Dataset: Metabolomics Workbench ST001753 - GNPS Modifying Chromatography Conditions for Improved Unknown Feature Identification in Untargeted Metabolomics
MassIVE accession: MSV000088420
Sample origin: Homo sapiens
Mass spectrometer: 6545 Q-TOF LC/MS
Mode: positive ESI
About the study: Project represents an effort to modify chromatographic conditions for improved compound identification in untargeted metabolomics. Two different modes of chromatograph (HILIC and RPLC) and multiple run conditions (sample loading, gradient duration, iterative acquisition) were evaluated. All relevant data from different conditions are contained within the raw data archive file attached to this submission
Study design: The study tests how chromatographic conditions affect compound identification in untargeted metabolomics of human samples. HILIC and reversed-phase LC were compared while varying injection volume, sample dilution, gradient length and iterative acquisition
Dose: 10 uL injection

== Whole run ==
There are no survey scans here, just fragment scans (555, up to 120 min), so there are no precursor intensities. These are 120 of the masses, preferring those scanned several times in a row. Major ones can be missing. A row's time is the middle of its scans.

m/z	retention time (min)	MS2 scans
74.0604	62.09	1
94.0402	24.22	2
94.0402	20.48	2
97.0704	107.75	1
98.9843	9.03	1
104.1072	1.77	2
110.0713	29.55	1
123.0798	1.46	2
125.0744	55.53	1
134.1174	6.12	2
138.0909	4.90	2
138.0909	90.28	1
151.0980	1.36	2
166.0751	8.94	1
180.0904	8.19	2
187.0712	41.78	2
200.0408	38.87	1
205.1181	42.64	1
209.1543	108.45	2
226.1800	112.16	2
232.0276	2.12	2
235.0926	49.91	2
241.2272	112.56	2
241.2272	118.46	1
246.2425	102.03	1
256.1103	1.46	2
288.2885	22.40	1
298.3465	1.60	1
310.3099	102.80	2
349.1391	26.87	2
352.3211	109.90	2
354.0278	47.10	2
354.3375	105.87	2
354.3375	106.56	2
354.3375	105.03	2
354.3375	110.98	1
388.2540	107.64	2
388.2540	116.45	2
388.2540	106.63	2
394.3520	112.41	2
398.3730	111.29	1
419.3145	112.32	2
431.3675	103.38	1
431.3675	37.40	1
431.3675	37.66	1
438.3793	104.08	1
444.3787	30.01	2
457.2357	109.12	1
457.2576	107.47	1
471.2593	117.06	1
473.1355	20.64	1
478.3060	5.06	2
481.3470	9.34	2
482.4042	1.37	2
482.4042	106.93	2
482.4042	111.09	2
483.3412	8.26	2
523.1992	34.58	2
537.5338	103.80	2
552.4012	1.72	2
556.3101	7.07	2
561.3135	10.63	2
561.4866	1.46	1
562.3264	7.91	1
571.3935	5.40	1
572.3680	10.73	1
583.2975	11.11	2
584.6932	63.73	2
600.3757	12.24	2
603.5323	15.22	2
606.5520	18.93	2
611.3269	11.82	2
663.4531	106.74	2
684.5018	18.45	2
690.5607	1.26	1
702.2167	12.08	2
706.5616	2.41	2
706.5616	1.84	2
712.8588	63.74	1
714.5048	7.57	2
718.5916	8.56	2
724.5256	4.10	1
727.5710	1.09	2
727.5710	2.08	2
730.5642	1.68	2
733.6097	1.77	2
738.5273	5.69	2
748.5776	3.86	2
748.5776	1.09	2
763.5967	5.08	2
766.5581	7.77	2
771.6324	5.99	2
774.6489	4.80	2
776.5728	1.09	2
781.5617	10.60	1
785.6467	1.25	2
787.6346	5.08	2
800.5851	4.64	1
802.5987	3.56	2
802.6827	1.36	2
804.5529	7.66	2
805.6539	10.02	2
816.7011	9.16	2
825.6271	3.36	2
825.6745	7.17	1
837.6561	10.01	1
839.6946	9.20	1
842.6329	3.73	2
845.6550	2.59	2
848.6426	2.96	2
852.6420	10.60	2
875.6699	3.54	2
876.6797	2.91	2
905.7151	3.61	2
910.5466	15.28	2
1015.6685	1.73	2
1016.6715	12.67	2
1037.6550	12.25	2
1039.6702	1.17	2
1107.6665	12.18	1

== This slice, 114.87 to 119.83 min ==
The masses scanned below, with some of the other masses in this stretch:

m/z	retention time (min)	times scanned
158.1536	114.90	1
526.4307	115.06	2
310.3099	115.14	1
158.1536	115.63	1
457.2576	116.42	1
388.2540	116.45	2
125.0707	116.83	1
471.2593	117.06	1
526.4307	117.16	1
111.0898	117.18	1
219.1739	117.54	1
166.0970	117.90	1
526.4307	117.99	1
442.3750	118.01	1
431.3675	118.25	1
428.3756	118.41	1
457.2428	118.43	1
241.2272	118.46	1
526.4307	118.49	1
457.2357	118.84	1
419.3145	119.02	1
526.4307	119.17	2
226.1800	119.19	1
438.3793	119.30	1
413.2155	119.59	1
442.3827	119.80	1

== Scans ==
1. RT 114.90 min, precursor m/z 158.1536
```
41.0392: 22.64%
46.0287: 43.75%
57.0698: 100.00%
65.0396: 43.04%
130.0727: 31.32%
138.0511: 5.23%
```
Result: Likely formula C9H19NO ([M+H]+, ion C9H20NO+). Confidence 0.94.
Ranked candidates for C9H19NO [M+H]+: N-(2,4,4-trimethylpentan-2-yl)formamide, CC(C)(C)CC(C)(C)NC=O 16%; N,N-dibutylformamide, CCCCN(C=O)CCCC 4%; none of these 80%
Annotated peaks: 41.0392: C3H5+; 46.0287: CH4NO+; 57.0698: C4H9+; 65.0396: C5H5+

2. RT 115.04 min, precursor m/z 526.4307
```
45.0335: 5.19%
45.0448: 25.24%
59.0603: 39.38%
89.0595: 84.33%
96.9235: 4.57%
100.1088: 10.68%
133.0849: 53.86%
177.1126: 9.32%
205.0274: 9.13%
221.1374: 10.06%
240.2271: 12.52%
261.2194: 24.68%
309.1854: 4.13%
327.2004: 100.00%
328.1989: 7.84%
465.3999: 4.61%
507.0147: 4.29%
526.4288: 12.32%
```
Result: Likely formula C27H56O8 ([M+NH4]+, ion C27H60NO8+). Confidence 0.92.
Ranked candidates for C27H56O8 [M+NH4]+: CCCCCCCCCCCC(C)OCCOCCOCCOCCOCCOCCOCCO (in silico) 7%; CCCCCCCCCCCCCOCCOCCOCCOCCOCCOCCOCCO 7%; none of these 86%
Annotated peaks: 45.0335: C2H5O+; 261.2194: C18H29O+; 327.2004: C14H31O8+; 526.4288: precursor

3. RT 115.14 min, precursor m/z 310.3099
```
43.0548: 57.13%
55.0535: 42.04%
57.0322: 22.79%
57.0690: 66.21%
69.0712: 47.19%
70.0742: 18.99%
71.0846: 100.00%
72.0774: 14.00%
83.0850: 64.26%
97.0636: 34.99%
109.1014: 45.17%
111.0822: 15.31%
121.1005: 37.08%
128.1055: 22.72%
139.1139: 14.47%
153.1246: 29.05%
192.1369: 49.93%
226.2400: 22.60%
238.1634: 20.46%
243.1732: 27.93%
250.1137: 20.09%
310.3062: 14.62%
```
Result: Best ion formula, uncertain: C20H40NO+. Confidence 0.84.
Annotated peaks: 43.0548: C3H7+; 55.0535: C4H7+; 57.0322: C3H5O+; 57.0690: C4H9+; 71.0846: C5H11+; 83.0850: C6H11+; 97.0636: C6H9O+; 109.1014: C8H13+; 121.1005: C9H13+

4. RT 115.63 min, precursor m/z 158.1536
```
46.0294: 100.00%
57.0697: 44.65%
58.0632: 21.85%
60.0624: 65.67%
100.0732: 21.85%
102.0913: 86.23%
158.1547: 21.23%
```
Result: Best ion formula, uncertain: C9H20NO+. Confidence 0.73.
Annotated peaks: 46.0294: CH4NO+; 57.0697: C4H9+; 102.0913: C5H12NO+; 158.1547: precursor

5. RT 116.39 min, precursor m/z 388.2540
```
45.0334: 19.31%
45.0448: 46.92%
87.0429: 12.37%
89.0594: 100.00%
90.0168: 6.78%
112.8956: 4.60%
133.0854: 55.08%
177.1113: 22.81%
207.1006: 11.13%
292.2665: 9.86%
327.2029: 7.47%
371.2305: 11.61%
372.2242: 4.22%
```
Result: [M+NH4]+ of C16H34O9; probably Octaethylene glycol, OCCOCCOCCOCCOCCOCCOCCOCCO or a near isomer. Confidence 0.87.
Ranked candidates for C16H34O9 [M+NH4]+: Octaethylene glycol, OCCOCCOCCOCCOCCOCCOCCOCCO 42%; none of these 58%
Annotated peaks: 45.0334: C2H5O+; 87.0429: C4H7O2+; 89.0594: C4H9O2+; 133.0854: C6H13O3+; 177.1113: C8H17O4+; 207.1006: C12H15O3+; 327.2029: C14H31O8+; 372.2242: C15H34NO9+

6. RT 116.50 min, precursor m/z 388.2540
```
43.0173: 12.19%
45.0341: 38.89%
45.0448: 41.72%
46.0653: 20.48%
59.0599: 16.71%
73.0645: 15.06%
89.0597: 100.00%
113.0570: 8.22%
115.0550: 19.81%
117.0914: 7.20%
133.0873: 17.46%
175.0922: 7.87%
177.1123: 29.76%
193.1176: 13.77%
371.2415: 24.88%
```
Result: Best ion formula, uncertain: C16H38NO9+. Confidence 0.64.
Annotated peaks: 43.0173: C2H3O+; 45.0341: C2H5O+; 73.0645: C4H9O+; 89.0597: C4H9O2+; 115.0550: C9H7+; 117.0914: C6H13O2+; 177.1123: C8H17O4+

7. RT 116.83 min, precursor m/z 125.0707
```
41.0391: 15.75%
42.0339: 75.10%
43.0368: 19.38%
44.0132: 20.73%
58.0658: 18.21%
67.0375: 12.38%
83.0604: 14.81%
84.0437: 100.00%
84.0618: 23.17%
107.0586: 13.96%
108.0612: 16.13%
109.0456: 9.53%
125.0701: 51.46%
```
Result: Best ion formula, uncertain: C6H9N2O+. This scan alone may not settle the call. Confidence 0.89.
Annotated peaks: 41.0391: C3H5+; 42.0339: C2H4N+; 44.0132: CH2NO+; 58.0658: C3H8N+; 83.0604: C4H7N2+; 84.0437: C4H6NO+; 125.0701: precursor

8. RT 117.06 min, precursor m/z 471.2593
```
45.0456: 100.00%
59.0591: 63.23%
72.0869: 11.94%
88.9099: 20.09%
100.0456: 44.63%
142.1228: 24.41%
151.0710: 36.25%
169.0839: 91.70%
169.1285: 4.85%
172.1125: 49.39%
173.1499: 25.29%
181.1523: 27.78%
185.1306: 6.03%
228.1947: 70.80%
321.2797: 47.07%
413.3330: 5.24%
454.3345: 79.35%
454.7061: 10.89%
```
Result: Fragments with one fitting formula: 172.1125 C12H14N+, 59.0591 C2H7N2+.

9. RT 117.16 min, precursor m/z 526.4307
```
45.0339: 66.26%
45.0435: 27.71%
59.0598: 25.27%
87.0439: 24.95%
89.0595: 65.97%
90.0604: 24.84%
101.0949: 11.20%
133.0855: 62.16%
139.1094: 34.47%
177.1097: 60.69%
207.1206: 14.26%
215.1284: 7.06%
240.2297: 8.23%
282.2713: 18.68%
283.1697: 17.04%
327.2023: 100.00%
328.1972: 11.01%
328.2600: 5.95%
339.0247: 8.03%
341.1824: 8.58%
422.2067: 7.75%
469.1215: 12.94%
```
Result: Best ion formula, uncertain: C27H60NO8+. This spectrum alone may not be enough to confirm it. Confidence 0.56.
Ranked candidates for C27H56O8 [M+NH4]+: CCCCCCCCCCCCCOCCOCCOCCOCCOCCOCCOCCO 6%; CCCCCCCCCCCC(C)OCCOCCOCCOCCOCCOCCOCCO (in silico) 5%; CC(C)CCCCCCCCCCOCCOCCOCCOCCOCCOCCOCCO 3%; none of these 86%
Annotated peaks: 45.0339: C2H5O+; 87.0439: C4H7O2+; 101.0949: C6H13O+; 215.1284: C11H19O4+; 327.2023: C14H31O8+; 328.1972: C13H30NO8+

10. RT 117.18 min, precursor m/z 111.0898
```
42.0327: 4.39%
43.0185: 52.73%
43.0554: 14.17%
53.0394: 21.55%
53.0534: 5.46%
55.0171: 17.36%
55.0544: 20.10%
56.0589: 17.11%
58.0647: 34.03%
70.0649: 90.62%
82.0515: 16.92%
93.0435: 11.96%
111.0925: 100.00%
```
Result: Fragments with one fitting formula: 70.0649 C4H8N+, 58.0647 C3H8N+. Often a marker: 70.0649 (proline immonium); isomers are possible.

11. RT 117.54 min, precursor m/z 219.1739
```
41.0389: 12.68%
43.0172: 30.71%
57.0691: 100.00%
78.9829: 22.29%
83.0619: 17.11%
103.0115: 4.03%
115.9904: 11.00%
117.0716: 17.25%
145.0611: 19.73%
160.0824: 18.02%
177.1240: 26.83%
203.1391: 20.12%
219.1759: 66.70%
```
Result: Best ion formula, uncertain: C15H23O+.

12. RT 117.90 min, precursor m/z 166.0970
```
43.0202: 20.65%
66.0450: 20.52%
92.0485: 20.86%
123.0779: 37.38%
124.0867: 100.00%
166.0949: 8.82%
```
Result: Best ion formula, uncertain: C8H12N3O+. Confidence 0.61.
Annotated peaks: 92.0485: C6H6N+; 123.0779: C6H9N3+•; 124.0867: C6H10N3+

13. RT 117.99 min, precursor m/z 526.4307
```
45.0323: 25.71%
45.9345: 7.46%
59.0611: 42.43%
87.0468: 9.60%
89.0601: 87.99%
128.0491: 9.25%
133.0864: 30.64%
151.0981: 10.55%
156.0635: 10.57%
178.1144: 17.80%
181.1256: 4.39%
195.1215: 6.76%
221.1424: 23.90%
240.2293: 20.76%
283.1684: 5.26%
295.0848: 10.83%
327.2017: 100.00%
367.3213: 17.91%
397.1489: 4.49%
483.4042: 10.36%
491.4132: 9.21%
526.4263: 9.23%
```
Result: Fragments with one fitting formula: 133.0864 C6H13O3+, 128.0491 C9H6N+, 89.0601 C4H9O2+, 59.0611 C2H7N2+, 45.0323 C2H5O+. Often a marker: 133.0864 (polyethylene glycol unit), 89.0601 (polyethylene glycol unit); isomers are possible.

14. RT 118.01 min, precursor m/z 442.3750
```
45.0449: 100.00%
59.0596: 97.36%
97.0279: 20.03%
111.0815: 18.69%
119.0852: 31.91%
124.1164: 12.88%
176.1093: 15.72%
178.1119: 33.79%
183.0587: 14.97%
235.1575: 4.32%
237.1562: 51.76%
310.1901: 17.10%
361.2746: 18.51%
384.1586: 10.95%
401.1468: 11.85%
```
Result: Fragments with one fitting formula: 119.0852 C9H11+, 111.0815 C7H11O+, 59.0596 C2H7N2+.

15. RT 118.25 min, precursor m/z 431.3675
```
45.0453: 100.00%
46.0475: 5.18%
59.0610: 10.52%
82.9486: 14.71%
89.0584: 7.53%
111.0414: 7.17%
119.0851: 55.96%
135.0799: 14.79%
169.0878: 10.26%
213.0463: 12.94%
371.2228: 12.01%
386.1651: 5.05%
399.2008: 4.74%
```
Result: Fragments with one fitting formula: 119.0851 C9H11+, 89.0584 C4H9O2+, 59.0610 C2H7N2+.

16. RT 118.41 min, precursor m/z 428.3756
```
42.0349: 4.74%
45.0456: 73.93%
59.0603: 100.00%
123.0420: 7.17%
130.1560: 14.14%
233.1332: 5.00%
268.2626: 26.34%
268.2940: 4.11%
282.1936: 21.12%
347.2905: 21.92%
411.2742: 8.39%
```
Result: Fragments with one fitting formula: 59.0603 C2H7N2+. Ranked ion formulas (unconfirmed): C26H46N5+ 0.29.

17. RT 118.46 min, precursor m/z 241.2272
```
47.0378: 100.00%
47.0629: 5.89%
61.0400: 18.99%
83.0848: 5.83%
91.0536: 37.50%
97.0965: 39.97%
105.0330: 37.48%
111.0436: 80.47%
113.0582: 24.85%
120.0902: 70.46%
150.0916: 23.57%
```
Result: Fragments with one fitting formula: 83.0848 C6H11+.

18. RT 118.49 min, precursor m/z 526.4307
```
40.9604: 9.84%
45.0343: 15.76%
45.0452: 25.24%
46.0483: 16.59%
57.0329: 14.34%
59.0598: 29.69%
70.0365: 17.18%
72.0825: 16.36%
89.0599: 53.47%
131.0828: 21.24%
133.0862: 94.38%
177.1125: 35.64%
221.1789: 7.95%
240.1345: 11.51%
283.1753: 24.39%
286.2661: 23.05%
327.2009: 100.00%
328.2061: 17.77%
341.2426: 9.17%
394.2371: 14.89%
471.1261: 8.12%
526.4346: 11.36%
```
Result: Likely formula C27H56O8 ([M+NH4]+, ion C27H60NO8+). This scan alone may not settle the call. Confidence 0.85.
Ranked candidates for C27H56O8 [M+NH4]+: CCCCCCCCCCCCCOCCOCCOCCOCCOCCOCCOCCO 15%; CCCCCCCCCCCC(C)OCCOCCOCCOCCOCCOCCOCCO (in silico) 8%; none of these 77%
Annotated peaks: 45.0343: C2H5O+; 57.0329: C3H5O+; 240.1345: C13H20O4+•; 283.1753: C12H27O7+; 286.2661: C21H34+•; 327.2009: C14H31O8+; 526.4346: precursor

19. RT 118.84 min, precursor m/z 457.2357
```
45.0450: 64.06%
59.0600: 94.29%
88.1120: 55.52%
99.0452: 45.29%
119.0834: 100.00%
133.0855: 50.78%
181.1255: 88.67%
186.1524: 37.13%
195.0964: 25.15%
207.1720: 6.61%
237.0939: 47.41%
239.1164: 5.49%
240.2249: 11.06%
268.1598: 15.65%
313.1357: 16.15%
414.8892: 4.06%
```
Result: Fragments with one fitting formula: 88.1120 C5H14N+, 59.0600 C2H7N2+.

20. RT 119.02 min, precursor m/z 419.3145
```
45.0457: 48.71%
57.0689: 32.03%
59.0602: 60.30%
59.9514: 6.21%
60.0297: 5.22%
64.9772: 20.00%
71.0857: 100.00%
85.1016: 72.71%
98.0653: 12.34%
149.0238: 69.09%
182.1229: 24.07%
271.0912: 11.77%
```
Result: Best ion formula, uncertain: C26H43O4+. This spectrum alone may not be enough to confirm it. Confidence 0.63.
Annotated peaks: 57.0689: C4H9+; 71.0857: C5H11+; 85.1016: C6H13+; 149.0238: C8H5O3+

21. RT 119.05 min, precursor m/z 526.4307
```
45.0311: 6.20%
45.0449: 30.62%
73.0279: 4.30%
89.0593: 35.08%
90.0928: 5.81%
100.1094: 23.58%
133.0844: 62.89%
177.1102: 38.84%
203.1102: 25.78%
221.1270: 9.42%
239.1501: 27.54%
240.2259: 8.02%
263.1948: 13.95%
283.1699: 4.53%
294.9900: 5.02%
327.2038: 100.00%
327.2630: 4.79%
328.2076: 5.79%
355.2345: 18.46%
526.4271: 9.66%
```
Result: Best ion formula, uncertain: C27H60NO8+. This spectrum alone may not be enough to confirm it. Much of the strong signal is not assigned to this ion.

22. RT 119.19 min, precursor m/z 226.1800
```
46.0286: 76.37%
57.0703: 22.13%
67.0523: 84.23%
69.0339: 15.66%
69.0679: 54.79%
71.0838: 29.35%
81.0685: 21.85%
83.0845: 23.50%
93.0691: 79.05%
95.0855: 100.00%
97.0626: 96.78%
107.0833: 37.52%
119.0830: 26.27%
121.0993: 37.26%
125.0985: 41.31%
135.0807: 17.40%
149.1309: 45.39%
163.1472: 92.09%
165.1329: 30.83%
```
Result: Composition C13H24NO2+; not identified further. Much of the strong signal is not assigned to this ion.

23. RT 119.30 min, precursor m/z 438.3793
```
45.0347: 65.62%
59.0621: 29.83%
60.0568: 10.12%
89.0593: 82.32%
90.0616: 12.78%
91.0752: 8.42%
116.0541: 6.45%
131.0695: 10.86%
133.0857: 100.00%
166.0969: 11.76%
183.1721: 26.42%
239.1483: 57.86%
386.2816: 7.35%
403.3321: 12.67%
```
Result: Best ion formula, uncertain: C23H52NO6+. This scan alone may not settle the call. Confidence 0.73.
Ranked candidates for C23H48O6 [M+NH4]+: 2-[2-[2-[2-(2-tridecoxyethoxy)ethoxy]ethoxy]ethoxy]ethanol, CCCCCCCCCCCCCOCCOCCOCCOCCOCCO 10%; none of these 90%
Annotated peaks: 91.0752: C4H11O2+; 131.0695: C6H11O3+; 239.1483: C10H23O6+

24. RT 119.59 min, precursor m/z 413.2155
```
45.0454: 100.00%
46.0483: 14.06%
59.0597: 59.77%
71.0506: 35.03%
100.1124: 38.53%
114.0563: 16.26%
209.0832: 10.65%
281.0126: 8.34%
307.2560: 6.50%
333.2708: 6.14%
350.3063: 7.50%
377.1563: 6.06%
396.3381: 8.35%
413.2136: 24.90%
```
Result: Fragments with one fitting formula: 100.1124 C6H14N+, 59.0597 C2H7N2+.

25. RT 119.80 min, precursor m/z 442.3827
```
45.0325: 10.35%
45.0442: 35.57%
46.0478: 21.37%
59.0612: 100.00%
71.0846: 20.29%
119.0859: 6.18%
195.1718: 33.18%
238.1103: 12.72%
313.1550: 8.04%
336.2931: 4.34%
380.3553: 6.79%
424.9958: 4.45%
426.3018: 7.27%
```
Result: Fragments with one fitting formula: 119.0859 C9H11+, 71.0846 C5H11+, 59.0612 C2H7N2+, 45.0325 C2H5O+. Ranked ion formulas (unconfirmed): C28H48N3O+ 0.08.

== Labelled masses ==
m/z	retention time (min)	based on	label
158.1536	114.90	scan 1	probably C9H19NO [M+H]+
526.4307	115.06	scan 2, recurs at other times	probably C27H56O8 [M+NH4]+ (perhaps background, or a peak's tail)
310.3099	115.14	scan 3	tentatively C20H40NO+
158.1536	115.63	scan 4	tentatively C9H20NO+
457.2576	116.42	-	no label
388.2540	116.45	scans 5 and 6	likely Octaethylene glycol or an isomer, C16H34O9 [M+NH4]+, usually a lab contaminant
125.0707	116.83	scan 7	tentatively C6H9N2O+
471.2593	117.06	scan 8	no label
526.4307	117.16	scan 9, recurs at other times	tentatively C27H60NO8+ (perhaps background, or a peak's tail)
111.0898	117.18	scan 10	no label
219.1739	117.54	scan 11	tentatively C15H23O+
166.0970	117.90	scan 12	tentatively C8H12N3O+
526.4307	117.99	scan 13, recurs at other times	no label (perhaps background, or a peak's tail)
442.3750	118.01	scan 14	no label
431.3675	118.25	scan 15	no label
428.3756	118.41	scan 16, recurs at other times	no label (perhaps background, or a peak's tail)
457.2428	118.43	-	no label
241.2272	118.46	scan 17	no label
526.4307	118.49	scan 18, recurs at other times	probably C27H56O8 [M+NH4]+ (perhaps background, or a peak's tail)
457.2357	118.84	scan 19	no label
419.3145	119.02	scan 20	tentatively C26H43O4+
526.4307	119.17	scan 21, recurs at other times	tentatively C27H60NO8+ (the spectrum may be mixed) (perhaps background, or a peak's tail)
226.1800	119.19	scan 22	probably C13H24NO2+ (the spectrum may be mixed)
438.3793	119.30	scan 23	tentatively C23H52NO6+
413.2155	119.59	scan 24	no label
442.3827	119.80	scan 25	no label